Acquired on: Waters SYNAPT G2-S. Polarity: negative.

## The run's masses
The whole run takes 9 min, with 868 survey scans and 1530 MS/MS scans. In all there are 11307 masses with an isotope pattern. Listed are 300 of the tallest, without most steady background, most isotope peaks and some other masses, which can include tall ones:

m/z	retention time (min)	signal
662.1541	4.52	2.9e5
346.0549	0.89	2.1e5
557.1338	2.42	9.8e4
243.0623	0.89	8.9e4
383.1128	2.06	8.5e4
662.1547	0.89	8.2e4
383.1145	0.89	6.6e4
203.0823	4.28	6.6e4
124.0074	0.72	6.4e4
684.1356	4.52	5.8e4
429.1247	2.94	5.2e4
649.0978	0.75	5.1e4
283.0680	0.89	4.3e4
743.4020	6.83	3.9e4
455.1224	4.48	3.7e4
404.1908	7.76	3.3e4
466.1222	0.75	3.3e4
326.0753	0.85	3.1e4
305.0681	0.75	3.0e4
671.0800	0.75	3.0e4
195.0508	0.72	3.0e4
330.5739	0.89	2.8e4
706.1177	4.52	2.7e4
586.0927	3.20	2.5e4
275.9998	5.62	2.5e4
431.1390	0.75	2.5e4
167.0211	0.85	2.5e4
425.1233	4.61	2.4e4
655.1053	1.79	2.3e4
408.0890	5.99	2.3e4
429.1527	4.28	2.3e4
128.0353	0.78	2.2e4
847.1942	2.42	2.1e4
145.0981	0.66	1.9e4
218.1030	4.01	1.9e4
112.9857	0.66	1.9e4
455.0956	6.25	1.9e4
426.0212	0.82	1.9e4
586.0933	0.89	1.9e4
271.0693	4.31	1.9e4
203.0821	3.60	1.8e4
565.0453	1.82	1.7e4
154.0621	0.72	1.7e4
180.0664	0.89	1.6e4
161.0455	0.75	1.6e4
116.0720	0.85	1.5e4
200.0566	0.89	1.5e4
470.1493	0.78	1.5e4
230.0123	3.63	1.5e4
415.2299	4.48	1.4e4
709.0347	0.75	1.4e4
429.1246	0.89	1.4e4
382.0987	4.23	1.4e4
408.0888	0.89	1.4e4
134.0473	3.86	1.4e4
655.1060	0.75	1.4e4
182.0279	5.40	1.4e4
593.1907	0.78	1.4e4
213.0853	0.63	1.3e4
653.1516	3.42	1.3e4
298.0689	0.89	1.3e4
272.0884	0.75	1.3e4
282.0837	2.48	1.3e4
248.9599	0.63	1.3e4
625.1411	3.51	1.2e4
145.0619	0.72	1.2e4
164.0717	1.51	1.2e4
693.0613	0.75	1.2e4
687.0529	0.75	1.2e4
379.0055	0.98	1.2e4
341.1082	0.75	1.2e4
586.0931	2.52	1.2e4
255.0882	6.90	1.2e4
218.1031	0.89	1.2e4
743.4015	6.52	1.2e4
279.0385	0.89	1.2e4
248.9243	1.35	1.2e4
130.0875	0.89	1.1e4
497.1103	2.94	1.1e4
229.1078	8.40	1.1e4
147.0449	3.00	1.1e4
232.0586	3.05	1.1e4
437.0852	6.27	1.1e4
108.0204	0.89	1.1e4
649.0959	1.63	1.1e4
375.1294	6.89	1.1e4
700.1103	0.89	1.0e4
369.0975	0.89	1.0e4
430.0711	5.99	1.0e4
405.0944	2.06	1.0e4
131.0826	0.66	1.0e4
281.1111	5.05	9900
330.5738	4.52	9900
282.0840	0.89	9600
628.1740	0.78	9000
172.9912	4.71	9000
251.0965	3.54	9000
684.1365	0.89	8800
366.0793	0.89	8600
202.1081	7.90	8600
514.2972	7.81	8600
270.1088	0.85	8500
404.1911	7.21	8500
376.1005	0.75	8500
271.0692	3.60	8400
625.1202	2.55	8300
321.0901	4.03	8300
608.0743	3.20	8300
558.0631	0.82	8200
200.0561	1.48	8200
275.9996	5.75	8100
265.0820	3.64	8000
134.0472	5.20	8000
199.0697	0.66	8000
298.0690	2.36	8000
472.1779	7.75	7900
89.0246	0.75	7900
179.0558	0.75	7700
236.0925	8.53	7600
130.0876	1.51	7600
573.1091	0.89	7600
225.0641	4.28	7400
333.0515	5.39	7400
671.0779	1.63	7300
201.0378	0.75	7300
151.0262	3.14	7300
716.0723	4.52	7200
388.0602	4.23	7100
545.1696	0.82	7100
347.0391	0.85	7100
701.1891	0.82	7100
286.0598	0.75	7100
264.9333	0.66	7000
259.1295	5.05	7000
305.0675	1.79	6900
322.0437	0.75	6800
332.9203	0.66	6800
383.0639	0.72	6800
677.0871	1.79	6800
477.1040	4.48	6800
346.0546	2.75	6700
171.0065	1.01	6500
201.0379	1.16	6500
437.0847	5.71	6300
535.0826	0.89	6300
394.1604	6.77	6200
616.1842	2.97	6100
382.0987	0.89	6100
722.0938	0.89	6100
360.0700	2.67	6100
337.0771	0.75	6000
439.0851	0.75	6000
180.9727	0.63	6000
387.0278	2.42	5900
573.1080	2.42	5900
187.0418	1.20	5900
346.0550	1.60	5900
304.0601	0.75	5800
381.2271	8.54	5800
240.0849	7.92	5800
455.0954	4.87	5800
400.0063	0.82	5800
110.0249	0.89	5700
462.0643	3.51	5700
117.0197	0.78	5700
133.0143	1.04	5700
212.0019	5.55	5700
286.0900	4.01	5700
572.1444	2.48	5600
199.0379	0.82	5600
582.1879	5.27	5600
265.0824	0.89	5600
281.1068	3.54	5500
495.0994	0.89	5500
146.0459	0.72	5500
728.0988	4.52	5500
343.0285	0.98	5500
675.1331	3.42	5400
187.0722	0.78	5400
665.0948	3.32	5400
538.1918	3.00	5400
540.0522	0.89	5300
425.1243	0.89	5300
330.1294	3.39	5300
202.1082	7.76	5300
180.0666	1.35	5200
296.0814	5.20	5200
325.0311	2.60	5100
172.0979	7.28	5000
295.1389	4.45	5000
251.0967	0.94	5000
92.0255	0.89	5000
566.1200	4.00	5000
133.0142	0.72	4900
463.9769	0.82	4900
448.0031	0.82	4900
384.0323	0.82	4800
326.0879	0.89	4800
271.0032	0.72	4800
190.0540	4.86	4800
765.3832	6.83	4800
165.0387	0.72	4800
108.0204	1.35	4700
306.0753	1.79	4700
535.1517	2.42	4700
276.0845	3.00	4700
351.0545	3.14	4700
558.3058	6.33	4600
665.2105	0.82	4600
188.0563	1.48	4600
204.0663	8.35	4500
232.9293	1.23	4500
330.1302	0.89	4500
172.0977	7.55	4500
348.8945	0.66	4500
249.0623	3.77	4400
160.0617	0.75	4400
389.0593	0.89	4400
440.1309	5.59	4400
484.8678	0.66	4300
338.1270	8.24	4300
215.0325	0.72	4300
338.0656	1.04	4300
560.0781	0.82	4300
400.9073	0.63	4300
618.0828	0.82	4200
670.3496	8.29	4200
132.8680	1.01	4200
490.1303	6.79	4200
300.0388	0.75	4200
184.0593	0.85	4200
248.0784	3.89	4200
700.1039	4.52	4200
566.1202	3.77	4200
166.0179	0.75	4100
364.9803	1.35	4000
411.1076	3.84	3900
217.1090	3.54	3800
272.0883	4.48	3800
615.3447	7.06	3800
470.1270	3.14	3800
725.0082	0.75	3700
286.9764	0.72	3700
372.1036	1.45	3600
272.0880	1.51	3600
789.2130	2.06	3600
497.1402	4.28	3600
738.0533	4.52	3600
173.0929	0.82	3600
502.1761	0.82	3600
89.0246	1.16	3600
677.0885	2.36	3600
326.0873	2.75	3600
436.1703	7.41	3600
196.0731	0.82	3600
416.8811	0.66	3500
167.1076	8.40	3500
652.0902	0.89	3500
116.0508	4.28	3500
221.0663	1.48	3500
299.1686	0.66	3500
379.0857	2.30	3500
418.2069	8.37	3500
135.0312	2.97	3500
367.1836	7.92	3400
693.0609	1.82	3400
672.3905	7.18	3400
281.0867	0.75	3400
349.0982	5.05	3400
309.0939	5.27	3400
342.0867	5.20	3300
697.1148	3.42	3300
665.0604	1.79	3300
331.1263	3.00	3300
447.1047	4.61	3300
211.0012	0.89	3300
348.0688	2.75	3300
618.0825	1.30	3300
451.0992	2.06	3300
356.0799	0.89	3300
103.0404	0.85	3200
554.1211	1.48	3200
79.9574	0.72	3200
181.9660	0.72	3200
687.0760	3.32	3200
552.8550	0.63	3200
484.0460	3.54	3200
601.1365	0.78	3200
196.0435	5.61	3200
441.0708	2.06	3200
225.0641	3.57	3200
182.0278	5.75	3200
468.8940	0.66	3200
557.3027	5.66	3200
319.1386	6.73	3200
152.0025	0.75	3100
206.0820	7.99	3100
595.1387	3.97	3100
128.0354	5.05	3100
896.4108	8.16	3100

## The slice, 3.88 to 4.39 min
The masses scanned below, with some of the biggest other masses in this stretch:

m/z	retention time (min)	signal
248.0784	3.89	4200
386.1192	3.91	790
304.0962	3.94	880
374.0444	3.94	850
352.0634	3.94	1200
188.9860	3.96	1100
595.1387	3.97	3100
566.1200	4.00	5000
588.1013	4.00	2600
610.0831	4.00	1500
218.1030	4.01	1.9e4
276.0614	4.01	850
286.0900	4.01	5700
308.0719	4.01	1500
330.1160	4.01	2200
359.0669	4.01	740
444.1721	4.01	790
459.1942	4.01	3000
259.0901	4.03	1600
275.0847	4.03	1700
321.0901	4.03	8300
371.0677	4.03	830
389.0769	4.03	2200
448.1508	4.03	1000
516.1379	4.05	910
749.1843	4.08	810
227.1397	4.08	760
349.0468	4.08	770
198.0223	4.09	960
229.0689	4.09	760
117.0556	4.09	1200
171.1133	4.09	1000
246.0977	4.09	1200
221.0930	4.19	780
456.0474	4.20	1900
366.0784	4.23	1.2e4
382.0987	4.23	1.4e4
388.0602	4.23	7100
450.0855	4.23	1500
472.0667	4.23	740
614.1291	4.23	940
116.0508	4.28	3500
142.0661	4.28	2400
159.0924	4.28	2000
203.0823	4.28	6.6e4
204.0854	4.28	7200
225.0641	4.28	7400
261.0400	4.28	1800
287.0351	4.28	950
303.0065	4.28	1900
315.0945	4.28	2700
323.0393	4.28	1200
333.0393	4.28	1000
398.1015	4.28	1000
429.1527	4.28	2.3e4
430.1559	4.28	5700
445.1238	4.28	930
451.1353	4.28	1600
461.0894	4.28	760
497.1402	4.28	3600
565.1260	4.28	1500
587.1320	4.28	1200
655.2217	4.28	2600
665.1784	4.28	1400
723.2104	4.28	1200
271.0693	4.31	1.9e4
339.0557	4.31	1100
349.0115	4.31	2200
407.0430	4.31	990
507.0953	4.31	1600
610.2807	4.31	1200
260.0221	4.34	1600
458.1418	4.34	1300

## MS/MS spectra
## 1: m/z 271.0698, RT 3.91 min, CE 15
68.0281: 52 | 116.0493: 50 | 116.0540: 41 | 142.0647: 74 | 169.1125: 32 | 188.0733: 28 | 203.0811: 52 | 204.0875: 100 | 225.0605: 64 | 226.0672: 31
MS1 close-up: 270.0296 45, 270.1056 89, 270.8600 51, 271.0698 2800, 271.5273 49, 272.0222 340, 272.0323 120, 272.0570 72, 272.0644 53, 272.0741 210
The ion is C12H12N2NaO4-. Another ion of the same compound would help confirm this.

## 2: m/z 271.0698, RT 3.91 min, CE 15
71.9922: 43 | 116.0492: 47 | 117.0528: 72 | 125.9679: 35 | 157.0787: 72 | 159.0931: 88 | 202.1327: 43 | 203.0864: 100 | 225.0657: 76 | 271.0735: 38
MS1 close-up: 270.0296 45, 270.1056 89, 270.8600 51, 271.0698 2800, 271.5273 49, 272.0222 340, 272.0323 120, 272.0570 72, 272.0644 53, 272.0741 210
Best ion formula, uncertain: C12H12N2NaO4-. Another ion of the same compound would help confirm this.

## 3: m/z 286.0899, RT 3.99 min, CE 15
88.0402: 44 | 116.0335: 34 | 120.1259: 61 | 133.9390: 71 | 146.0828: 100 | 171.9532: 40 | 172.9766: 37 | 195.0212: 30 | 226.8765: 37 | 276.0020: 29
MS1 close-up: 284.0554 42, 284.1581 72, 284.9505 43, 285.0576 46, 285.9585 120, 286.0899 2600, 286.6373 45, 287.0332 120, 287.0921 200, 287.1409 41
The ion is C10H17NNaO7-. Another ion of the same compound would help confirm this. Much of the strong signal is not assigned to this ion.

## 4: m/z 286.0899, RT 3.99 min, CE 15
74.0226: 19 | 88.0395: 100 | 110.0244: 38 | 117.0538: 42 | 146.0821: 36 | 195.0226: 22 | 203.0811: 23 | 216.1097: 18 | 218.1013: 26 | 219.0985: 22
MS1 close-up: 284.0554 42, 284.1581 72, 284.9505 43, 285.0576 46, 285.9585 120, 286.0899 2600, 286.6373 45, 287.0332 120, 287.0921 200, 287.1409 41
The ion is C10H17NNaO7-. Likely class: Organooxygen compounds. Another ion of the same compound would help confirm this.
Peaks:
- 146.0821 C6H12NO3- (loss of C4H5NaO4)
- 110.0244 C5H4NO2-
- 88.0395 C3H6NO2- (loss of C7H11NaO5)

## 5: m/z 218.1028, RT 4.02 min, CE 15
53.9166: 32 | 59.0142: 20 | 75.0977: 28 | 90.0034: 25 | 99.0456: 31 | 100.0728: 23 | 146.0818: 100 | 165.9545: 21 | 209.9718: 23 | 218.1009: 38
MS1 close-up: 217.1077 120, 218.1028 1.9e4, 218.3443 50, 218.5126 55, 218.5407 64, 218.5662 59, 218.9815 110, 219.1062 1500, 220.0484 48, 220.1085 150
Likely formula C9H17NO5 ([M-H]-, ion C9H16NO5-). Much of the strong signal is not assigned to this ion.

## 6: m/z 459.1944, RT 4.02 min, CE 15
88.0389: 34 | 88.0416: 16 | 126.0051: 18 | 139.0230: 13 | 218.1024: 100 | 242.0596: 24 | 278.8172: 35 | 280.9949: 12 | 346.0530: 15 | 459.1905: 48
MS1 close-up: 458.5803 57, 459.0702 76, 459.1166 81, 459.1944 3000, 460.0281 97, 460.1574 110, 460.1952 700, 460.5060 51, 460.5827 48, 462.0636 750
Elutes with scan 5, and together they fit one molecule, C9H17NO5, as [M-H]- there and [2M+Na-2H]- here. Going by this scan only: No confident formula. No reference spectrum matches.

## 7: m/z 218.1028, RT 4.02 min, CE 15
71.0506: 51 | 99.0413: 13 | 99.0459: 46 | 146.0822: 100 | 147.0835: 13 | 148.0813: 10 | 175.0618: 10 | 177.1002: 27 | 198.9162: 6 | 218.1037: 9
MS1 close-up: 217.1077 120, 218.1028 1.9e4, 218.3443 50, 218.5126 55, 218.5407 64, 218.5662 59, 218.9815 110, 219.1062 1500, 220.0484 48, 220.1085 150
The ion is C9H16NO5-. Likely class: Organooxygen compounds.
Peaks:
- 218.1037 C9H16NO5- (precursor)
- 175.0618 C7H11O5- (loss of C2H5N)
- 146.0822 C6H12NO3- (loss of C3H4O2)
- 99.0459 C5H7O2- (loss of C4H9NO3)
- 71.0506 C4H7O- (loss of C5H9NO4)

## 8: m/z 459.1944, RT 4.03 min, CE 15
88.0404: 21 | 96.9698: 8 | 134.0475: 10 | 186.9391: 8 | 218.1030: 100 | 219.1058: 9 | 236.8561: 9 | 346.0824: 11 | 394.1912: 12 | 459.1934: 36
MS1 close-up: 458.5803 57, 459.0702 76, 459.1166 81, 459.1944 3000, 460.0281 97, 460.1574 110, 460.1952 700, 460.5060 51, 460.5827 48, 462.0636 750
Comes out with scan 5, and the two masses fit one molecule, C9H17NO5, as [M-H]- there and [2M+Na-2H]- here. Going by this scan only: No confident formula. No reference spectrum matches.

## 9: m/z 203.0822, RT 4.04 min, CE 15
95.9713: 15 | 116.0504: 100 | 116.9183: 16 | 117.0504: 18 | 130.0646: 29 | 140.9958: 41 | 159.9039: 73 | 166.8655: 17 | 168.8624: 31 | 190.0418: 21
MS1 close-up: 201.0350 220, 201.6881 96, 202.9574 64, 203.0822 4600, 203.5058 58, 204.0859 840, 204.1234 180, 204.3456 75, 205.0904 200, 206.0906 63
Best ion formula, uncertain: C11H11N2O2-. Much of the strong signal is not assigned to this ion.

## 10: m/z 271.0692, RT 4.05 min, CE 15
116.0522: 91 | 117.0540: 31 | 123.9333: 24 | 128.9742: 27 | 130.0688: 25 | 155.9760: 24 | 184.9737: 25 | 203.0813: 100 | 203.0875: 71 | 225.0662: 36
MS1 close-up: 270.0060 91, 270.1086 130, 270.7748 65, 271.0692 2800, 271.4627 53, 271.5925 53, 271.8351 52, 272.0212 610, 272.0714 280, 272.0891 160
Appears at about the same time as scan 9, and the two masses fit one molecule, C11H12N2O2, as [M-H]- there and [M-H+HCOONa]- here. From this scan alone: Mass differences fit CH2O2 to 225.0662. No confident formula. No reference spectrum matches.

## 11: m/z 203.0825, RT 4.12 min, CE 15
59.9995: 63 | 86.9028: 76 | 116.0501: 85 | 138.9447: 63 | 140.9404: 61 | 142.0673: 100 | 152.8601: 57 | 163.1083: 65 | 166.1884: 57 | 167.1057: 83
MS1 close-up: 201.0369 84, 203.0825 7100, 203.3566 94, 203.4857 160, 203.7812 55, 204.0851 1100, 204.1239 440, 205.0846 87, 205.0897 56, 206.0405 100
The ion is C11H11N2O2-. A better scan would help confirm this. Much of the strong signal is not assigned to this ion.

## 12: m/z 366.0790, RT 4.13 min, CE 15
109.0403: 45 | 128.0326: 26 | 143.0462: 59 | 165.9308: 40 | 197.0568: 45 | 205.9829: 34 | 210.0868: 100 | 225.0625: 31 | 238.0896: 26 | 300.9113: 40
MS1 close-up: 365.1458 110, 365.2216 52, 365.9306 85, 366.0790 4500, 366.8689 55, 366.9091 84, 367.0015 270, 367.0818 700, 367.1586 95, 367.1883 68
Mass differences fit C2H8NO4P to 225.0625. No confident formula. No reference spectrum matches.

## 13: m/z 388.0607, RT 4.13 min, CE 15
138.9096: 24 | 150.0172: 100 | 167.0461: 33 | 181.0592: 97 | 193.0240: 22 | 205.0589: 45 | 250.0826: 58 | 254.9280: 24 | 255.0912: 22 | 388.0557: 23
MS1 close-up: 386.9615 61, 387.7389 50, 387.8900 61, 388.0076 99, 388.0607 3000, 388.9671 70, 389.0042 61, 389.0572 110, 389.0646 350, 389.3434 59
No confident formula. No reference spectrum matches.

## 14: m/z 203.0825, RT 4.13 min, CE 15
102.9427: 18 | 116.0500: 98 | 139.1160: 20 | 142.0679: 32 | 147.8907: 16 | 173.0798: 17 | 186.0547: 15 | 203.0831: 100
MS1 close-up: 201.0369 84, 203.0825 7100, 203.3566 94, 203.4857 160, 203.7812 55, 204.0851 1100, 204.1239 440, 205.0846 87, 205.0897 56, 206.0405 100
The ion is C11H11N2O2-. A better scan would help confirm this.

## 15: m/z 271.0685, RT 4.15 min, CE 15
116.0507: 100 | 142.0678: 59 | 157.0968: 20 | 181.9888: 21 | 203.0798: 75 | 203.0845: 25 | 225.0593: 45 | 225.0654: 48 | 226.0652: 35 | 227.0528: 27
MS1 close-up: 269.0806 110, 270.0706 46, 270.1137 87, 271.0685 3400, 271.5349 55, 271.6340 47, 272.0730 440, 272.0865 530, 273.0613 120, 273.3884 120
Elutes with scan 9, and together they fit one molecule, C11H12N2O2, as [M-H]- there and [M-H+HCOONa]- here. That would make the ion C12H12N2NaO4-.

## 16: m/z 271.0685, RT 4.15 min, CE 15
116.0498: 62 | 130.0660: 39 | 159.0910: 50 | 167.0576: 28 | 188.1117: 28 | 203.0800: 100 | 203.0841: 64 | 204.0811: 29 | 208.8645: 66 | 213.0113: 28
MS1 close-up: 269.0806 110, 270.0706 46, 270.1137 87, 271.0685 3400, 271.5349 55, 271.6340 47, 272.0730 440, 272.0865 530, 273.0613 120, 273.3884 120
Elutes with scan 9, and together they fit one molecule, C11H12N2O2, as [M-H]- there and [M-H+HCOONa]- here. The ion is then C12H12N2NaO4-.

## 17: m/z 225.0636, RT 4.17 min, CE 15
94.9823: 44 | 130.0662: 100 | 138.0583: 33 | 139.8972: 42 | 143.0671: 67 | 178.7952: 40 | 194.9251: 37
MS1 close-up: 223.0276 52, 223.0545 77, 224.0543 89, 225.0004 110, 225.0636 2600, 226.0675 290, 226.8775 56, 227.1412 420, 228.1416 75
This mass peaks at the same time as that of scan 2, which has this ion among its fragments, so it may be a piece broken off in the ion source. Going by this scan only: The ion is C11H10N2NaO2-. Another ion of the same compound would help confirm this. Much of the strong signal is not assigned to this ion.

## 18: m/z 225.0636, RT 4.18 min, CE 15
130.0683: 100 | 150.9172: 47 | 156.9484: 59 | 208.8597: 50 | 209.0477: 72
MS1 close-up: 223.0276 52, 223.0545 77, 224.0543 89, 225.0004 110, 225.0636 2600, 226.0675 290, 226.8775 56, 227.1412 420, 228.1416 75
This mass peaks at the same time as that of scan 2, whose fragments include this mass, so it may be a piece broken off in the ion source. From this scan alone: The ion is C11H10N2NaO2-. Another ion of the same compound would help confirm this. Much of the strong signal is not assigned to this ion.

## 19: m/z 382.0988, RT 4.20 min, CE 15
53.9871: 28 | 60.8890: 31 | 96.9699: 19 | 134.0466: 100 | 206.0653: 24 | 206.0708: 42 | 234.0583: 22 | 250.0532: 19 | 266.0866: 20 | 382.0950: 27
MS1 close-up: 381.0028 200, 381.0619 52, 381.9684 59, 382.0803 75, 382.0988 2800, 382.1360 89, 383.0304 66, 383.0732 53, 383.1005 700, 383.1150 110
Best ion formula, uncertain: C14H16N5O8-.

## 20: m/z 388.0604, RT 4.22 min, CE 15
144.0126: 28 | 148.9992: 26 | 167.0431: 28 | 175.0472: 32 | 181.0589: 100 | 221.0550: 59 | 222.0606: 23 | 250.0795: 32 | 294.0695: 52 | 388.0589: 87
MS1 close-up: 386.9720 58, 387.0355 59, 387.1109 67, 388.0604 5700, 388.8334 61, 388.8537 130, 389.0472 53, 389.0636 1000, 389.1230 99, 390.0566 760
No confident formula. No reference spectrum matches.

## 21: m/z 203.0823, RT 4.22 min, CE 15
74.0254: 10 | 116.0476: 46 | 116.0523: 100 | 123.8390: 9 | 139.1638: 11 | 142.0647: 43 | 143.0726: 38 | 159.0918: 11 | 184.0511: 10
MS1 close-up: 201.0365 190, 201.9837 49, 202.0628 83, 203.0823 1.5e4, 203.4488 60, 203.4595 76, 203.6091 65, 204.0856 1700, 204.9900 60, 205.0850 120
The ion is C11H11N2O2-. A better scan would help confirm this. Much of the strong signal is not assigned to this ion.

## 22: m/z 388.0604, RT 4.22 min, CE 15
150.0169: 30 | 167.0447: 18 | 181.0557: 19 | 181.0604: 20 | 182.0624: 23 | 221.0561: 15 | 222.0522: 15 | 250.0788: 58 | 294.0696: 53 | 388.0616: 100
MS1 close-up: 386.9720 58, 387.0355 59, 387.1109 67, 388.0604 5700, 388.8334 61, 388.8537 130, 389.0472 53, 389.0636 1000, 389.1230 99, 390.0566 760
Ranked ion formulas (unconfirmed): C17H14N3O6S-, score 0.30. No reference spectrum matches.

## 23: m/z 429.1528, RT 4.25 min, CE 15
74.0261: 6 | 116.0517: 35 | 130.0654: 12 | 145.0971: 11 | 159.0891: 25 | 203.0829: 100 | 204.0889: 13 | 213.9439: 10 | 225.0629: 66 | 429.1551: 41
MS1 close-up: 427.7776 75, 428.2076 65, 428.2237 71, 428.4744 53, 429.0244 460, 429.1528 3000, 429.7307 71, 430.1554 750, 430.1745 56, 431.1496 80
This mass peaks at the same time as that of scan 9, and together they fit one molecule, C11H12N2O2, as [M-H]- there and [2M+Na-2H]- here. Tentative: Tryptophan (C11H12N2O2, [2M+Na-2H]-), NC(Cc1c[nH]c2ccccc12)C(=O)O, or a close isomer. (Organoheterocyclic compounds > Indoles and derivatives).
Peaks:
- 429.1551 C22H22N4NaO4- (precursor)
- 225.0629 C8H9N4O4-
- 203.0829 C11H11N2O2-
- 159.0891 C5H11N4O2-
- 130.0654 C9H8N-
- 116.0517 C8H6N-

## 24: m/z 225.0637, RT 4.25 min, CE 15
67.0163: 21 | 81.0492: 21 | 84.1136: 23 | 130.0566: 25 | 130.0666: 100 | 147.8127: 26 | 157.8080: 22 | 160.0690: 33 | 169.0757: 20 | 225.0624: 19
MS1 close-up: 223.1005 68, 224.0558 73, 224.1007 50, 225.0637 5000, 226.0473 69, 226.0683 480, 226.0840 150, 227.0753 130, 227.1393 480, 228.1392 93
Comes out with scan 23, and together they fit one molecule, C11H12N2O2, as [2M+Na-2H]- there and [M+Na-2H]- here. That would make the ion C11H10N2NaO2-.

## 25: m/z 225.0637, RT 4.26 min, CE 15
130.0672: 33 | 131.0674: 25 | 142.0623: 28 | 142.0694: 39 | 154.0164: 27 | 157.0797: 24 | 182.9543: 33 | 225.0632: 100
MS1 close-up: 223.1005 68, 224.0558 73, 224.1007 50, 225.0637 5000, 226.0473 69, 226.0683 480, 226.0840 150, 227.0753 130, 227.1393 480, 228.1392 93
Elutes with scan 23, and together they fit one molecule, C11H12N2O2, as [2M+Na-2H]- there and [M+Na-2H]- here. So this ion is probably C11H10N2NaO2-.

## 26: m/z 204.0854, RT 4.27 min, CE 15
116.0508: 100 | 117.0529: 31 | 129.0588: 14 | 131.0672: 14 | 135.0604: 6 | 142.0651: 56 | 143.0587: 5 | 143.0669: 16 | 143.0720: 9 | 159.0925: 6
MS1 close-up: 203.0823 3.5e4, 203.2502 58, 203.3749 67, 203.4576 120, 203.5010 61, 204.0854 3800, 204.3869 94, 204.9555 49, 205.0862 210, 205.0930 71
The ion is C11H11N2O2-. What was isolated is the M+1 isotope of that ion.

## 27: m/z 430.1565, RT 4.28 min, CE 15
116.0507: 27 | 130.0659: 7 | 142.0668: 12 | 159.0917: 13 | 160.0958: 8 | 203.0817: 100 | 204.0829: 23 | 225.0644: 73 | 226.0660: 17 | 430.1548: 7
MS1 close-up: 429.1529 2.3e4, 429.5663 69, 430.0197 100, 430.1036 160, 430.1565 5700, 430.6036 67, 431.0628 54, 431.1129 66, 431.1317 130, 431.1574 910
No confident formula. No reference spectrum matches.

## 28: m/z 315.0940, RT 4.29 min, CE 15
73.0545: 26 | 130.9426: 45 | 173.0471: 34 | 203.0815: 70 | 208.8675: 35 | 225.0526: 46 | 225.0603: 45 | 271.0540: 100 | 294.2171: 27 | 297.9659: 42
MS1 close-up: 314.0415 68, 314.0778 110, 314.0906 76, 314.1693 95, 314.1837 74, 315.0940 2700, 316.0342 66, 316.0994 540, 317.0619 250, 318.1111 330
No confident formula. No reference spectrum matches.

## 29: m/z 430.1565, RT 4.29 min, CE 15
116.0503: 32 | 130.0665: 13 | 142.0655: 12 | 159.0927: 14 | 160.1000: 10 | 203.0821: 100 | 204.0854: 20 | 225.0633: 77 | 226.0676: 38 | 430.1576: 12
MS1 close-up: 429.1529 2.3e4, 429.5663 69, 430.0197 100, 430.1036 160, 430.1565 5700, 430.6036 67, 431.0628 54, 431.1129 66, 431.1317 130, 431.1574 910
No confident formula. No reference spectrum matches.

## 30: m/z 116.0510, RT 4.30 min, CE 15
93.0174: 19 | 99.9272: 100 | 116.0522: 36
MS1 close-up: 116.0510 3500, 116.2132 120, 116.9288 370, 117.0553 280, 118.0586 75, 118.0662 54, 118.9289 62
Appears at about the same time as scan 23, which has this ion among its fragments, so it may be a piece broken off in the ion source. Without that clue: The ion is C8H6N-. Possibly formed in the source. Much of the strong signal is not assigned to this ion.

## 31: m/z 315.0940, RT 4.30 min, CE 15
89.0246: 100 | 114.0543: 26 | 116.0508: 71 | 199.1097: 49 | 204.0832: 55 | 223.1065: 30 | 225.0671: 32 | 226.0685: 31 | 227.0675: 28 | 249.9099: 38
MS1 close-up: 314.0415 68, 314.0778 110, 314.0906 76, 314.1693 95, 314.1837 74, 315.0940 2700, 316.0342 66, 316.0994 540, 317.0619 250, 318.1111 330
No confident formula. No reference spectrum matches.

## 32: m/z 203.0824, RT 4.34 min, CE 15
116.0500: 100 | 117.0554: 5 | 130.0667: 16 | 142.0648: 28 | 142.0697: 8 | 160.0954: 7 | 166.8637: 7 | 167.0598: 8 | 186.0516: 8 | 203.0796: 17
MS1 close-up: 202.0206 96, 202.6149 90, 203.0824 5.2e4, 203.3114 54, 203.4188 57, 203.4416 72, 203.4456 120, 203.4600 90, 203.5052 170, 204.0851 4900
Comes out with scan 23, and together they fit one molecule, C11H12N2O2, as [2M+Na-2H]- there and [M-H]- here. The ion is then C11H11N2O2-.
Possible structures for C11H12N2O2 [M-H]- (probability):
- Tryptophan, NC(Cc1c[nH]c2ccccc12)C(=O)O 0.39
- something else 0.61
Peaks:
- 130.0667 C9H8N- (loss of C2H3NO2)
- 116.0500 C8H6N- (loss of C3H5NO2)

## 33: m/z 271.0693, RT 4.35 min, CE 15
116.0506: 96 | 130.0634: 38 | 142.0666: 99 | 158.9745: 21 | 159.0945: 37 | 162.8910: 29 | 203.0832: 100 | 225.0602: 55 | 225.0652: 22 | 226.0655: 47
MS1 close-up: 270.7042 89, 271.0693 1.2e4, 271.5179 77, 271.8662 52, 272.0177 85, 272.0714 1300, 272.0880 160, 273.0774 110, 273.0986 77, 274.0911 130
Elutes with scan 23, and the two masses fit one molecule, C11H12N2O2, as [2M+Na-2H]- there and [M-H+HCOONa]- here. So this ion is probably C12H12N2NaO4-.
Peaks:
- 225.0652 C11H10N2NaO2- (loss of CH2O2)
- 203.0832 C11H11N2O2- (loss of CHNaO2)
- 142.0666 C10H8N- (loss of C2H4NNaO4)
- 130.0634 C7H9NNa- (loss of C5H3NO4)
- 116.0506 C8H6N- (loss of C4H6NNaO4)

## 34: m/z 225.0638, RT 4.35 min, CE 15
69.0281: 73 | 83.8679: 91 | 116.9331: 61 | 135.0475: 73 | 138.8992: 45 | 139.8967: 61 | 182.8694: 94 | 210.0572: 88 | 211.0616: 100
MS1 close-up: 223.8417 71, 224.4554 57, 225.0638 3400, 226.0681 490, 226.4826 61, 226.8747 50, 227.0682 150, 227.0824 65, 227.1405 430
Comes out with scan 23, and together they fit one molecule, C11H12N2O2, as [2M+Na-2H]- there and [M+Na-2H]- here. The ion is then C11H10N2NaO2-.

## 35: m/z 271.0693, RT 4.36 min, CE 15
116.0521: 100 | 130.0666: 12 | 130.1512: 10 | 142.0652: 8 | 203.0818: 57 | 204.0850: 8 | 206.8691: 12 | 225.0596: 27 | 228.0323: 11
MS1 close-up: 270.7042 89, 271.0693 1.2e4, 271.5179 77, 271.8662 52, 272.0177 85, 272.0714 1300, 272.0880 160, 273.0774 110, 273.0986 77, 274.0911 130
Comes out with scan 23, and together they fit one molecule, C11H12N2O2, as [2M+Na-2H]- there and [M-H+HCOONa]- here. The ion is then C12H12N2NaO4-.

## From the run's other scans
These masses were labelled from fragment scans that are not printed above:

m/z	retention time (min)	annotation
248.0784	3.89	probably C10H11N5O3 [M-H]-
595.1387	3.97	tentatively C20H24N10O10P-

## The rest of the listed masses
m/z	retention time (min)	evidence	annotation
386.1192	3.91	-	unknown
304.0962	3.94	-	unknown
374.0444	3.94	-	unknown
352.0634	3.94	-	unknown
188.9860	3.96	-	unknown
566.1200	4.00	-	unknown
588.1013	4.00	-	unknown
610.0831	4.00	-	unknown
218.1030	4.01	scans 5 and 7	probably C9H17NO5 [M-H]- (the spectrum may be mixed)
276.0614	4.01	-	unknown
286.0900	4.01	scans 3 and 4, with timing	probably [M-H+HCOONa]- of the molecule that gives 218.1030 (C9H17NO5)
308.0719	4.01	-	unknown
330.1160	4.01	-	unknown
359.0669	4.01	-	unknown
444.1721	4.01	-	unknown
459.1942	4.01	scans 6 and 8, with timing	probably [2M+Na-2H]- of the molecule that gives 218.1030 (C9H17NO5)
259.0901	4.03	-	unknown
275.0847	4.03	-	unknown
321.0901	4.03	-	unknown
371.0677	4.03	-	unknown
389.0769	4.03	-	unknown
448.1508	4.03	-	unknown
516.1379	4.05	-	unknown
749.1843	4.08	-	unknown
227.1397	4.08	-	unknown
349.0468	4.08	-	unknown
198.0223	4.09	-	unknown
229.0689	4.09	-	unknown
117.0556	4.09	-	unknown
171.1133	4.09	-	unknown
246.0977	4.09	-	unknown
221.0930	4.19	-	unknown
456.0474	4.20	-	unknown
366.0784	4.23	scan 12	unknown
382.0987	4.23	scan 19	tentatively C14H16N5O8-
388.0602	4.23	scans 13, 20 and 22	unknown
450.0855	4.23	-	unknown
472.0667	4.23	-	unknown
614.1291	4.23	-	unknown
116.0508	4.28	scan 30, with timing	C8H6N-, probably an in-source fragment of the molecule that gives 429.1527 (tentatively Tryptophan or an isomer)
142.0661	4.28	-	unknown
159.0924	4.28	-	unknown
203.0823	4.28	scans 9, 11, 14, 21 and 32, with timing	probably [M-H]- of the molecule that gives 429.1527 (tentatively Tryptophan or an isomer)
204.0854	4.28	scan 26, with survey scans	probably an isotope peak of 203.0823
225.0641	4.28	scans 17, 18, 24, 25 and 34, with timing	probably [M+Na-2H]- of the molecule that gives 429.1527 (tentatively Tryptophan or an isomer)
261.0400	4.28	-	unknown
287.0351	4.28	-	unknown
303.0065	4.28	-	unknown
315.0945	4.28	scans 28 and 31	unknown
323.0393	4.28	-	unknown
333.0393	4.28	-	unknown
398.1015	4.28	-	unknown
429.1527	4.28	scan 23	tentatively Tryptophan or an isomer, C11H12N2O2 [2M+Na-2H]-
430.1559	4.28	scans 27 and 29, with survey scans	probably an isotope peak of 429.1527
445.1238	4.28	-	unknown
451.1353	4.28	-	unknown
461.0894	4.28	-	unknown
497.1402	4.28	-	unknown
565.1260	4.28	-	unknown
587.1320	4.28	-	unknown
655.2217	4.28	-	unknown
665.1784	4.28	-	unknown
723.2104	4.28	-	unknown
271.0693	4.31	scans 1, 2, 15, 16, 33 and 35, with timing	probably [M-H+HCOONa]- of the molecule that gives 429.1527 (tentatively Tryptophan or an isomer)
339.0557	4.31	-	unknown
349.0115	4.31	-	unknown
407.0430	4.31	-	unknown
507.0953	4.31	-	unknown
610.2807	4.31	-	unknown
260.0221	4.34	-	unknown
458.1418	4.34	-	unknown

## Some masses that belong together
- At 4.01 min, 3 masses probably come from one molecule, C9H17NO5: 218.1030 [M-H]-, 286.0900 [M-H+HCOONa]- and 459.1942 [2M+Na-2H]-.
- At 4.28 min, 5 masses probably come from one molecule, tentatively Tryptophan or an isomer (C11H12N2O2): 429.1527 [2M+Na-2H]-, 203.0823 [M-H]-, 225.0641 [M+Na-2H]-, 271.0693 [M-H+HCOONa]- and 116.0508 fragment.